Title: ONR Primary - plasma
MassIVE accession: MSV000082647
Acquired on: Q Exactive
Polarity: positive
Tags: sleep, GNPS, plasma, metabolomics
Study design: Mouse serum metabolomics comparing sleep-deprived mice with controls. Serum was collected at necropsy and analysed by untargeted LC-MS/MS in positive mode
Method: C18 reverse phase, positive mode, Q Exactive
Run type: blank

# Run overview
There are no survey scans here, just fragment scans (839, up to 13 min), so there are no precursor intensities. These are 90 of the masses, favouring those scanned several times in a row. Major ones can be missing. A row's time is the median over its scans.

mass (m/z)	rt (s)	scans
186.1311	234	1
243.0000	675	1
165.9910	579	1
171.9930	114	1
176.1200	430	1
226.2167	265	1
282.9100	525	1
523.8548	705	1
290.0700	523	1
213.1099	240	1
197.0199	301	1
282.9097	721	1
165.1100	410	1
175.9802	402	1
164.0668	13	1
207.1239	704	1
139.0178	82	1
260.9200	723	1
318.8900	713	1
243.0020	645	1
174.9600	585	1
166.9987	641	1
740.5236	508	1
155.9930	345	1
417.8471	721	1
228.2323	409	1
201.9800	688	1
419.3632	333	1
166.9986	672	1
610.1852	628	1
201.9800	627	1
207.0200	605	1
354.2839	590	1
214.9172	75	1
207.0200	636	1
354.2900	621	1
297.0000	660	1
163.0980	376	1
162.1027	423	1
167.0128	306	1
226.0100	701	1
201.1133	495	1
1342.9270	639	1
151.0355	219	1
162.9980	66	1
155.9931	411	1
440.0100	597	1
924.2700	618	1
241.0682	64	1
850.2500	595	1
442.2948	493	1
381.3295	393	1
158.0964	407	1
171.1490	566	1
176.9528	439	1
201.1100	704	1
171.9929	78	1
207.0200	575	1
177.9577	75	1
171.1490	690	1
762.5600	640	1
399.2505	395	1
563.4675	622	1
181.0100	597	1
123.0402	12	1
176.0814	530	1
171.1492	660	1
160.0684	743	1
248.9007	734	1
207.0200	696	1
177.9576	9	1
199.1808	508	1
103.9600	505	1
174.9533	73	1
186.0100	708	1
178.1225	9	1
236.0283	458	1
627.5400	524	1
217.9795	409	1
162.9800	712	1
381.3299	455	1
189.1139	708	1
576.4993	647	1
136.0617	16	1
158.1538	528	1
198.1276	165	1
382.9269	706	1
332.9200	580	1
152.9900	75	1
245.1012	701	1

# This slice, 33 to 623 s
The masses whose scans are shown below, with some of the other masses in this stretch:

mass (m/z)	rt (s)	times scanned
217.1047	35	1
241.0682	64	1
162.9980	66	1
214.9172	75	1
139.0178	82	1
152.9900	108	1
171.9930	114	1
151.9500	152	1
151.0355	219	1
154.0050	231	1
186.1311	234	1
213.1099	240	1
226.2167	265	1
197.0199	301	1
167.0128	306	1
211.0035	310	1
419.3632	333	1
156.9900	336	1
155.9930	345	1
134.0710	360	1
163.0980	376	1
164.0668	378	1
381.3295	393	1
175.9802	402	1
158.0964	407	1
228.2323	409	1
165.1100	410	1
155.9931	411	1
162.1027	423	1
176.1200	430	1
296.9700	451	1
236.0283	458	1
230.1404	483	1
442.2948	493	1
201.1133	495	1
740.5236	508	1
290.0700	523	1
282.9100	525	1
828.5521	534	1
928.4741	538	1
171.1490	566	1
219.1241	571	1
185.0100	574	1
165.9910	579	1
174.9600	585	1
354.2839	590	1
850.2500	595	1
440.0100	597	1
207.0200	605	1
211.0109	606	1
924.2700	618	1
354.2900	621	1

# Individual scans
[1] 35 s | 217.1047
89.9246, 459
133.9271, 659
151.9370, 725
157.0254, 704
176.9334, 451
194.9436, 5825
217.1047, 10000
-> Likely inorganic or metal-containing ion. (p = 0.80)

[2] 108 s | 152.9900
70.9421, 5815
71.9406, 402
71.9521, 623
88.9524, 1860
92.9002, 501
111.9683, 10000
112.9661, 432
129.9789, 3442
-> Likely inorganic or metal-containing ion. (p = 0.80)

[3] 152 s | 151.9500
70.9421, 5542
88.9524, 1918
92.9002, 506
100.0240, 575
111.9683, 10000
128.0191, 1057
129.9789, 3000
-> Likely inorganic or metal-containing ion. (p = 0.80)

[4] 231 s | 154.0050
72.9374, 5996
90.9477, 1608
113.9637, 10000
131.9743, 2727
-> Likely inorganic or metal-containing ion. (p = 0.80)

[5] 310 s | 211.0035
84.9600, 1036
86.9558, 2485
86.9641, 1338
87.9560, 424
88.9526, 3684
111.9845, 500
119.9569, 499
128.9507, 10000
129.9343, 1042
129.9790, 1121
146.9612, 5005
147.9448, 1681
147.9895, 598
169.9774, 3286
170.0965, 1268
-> Likely inorganic or metal-containing ion. (p = 0.80)

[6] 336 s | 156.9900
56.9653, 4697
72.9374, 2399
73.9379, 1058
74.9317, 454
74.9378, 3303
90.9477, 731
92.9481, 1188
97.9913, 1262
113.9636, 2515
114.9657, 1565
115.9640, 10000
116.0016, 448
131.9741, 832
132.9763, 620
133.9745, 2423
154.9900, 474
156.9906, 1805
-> Likely inorganic or metal-containing ion. (p = 0.80)

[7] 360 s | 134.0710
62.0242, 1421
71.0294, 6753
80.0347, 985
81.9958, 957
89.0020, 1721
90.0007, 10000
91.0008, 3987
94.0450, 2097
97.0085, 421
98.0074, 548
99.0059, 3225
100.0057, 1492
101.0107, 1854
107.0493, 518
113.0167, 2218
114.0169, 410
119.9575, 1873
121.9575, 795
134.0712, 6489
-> Tentative composition C7H8N3+. This spectrum alone may not be enough to confirm it. Much of the strong signal is not assigned to this ion.

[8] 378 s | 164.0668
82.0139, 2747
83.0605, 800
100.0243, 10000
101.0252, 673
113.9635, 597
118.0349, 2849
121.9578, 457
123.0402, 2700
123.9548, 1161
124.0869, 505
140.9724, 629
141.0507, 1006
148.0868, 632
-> Reads as magnesium adduct ion (MgC6H10N3O+). (p = 0.56)

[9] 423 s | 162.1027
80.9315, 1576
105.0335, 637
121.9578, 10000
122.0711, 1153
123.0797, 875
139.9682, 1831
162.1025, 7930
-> Tentative composition C9H12N3+. This spectrum alone may not be enough to confirm it. Much of the strong signal is not assigned to this ion.

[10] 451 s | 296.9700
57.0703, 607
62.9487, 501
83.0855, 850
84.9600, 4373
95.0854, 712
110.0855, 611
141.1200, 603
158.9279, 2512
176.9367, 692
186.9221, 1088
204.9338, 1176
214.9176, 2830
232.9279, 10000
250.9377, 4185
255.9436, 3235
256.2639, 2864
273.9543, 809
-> Likely inorganic or metal-containing ion. (p = 0.80)

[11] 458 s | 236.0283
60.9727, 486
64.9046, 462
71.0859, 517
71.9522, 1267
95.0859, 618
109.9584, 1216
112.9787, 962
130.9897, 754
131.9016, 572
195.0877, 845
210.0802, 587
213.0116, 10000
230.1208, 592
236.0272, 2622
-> No formula scored well. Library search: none.

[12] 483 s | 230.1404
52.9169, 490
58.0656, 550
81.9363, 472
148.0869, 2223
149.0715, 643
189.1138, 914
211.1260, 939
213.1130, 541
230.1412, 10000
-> Tentative composition C12H16N5+. (p = 0.56).
Fragment ions:
- 230.1412 = C12H16N5+ precursor
- 213.1130 = C12H13N4+ (loss of NH3)
- 189.1138 = C10H13N4+ (loss of C2H3N)
- 148.0869 = C8H10N3+ (loss of C4H6N2)
- 58.0656 = C3H8N+ (loss of C9H8N4)

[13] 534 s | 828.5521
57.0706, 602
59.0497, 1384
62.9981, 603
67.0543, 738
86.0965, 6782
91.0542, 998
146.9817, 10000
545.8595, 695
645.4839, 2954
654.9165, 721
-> Probably PC 38:6, C46H80NO8P, as [M+Na]+. (p = 0.86).
Fragment ions:
- 146.9817 = C2H5NaO4P+
- 91.0542 = C7H7+
- 86.0965 = C5H12N+
- 67.0543 = C5H7+
- 59.0497 = C3H7O+
- 57.0706 = C4H9+

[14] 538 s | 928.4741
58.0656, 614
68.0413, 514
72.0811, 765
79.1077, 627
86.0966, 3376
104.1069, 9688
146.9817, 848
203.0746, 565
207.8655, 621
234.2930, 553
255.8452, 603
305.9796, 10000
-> No formula scored well. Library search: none.

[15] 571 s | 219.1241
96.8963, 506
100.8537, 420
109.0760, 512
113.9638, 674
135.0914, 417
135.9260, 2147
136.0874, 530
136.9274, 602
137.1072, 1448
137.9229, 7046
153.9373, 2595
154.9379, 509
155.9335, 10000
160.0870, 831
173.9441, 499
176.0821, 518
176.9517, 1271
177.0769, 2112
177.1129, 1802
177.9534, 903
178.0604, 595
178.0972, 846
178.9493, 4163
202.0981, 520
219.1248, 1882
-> Tentative composition C11H15N4O+. This spectrum alone may not be enough to confirm it. Much of the strong signal is not assigned to this ion.

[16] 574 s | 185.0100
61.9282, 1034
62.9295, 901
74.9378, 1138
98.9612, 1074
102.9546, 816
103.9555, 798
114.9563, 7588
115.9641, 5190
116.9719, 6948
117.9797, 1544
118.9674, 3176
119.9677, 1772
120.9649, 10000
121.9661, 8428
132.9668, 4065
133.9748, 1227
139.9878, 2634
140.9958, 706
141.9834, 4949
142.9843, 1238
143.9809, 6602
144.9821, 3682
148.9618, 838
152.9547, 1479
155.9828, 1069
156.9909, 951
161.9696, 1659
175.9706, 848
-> Likely inorganic or metal-containing ion. (p = 0.80)

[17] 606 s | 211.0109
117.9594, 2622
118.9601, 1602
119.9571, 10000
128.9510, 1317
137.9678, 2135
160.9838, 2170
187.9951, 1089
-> Likely inorganic or metal-containing ion. (p = 0.80)

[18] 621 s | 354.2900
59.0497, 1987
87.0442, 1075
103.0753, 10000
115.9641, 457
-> No formula scored well. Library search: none.

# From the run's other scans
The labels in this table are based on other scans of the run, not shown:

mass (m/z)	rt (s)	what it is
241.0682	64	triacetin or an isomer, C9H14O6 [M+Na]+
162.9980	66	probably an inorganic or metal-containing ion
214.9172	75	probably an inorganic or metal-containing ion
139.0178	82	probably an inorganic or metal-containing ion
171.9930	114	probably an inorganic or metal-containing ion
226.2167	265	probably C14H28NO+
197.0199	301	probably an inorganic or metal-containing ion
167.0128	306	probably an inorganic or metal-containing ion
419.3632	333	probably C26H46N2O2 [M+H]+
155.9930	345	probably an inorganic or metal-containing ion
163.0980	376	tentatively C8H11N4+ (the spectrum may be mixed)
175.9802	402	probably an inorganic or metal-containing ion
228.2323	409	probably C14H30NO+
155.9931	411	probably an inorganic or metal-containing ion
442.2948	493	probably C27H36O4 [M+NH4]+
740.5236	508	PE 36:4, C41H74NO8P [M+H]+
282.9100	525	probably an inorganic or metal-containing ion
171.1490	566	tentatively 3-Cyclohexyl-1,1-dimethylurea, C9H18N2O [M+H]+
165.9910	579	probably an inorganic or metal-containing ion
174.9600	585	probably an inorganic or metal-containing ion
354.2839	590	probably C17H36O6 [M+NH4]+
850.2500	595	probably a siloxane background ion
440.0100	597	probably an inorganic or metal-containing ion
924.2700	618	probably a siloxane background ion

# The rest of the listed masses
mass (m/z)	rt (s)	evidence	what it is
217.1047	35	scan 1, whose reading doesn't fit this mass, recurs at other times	unknown (perhaps background, or a peak's tail)
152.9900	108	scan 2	probably an inorganic or metal-containing ion
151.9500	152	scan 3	probably an inorganic or metal-containing ion
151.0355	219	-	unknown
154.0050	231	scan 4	probably an inorganic or metal-containing ion
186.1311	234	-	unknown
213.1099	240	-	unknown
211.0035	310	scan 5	probably an inorganic or metal-containing ion
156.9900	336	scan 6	probably an inorganic or metal-containing ion
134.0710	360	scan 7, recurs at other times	tentatively C7H8N3+ (the spectrum may be mixed) (perhaps background, or a peak's tail)
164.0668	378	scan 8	probably a magnesium adduct ion
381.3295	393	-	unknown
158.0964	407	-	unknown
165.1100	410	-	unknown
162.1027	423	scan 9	tentatively C9H12N3+ (the spectrum may be mixed)
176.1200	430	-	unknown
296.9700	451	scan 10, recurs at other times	probably an inorganic or metal-containing ion (perhaps background, or a peak's tail)
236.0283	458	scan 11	unknown
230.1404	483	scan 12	tentatively C12H16N5+
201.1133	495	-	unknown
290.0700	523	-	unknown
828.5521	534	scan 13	likely PC 38:6, C46H80NO8P [M+Na]+
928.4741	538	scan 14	unknown
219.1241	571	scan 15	tentatively C11H15N4O+ (the spectrum may be mixed)
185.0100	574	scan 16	probably an inorganic or metal-containing ion
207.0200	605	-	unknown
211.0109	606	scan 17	probably an inorganic or metal-containing ion
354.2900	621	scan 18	unknown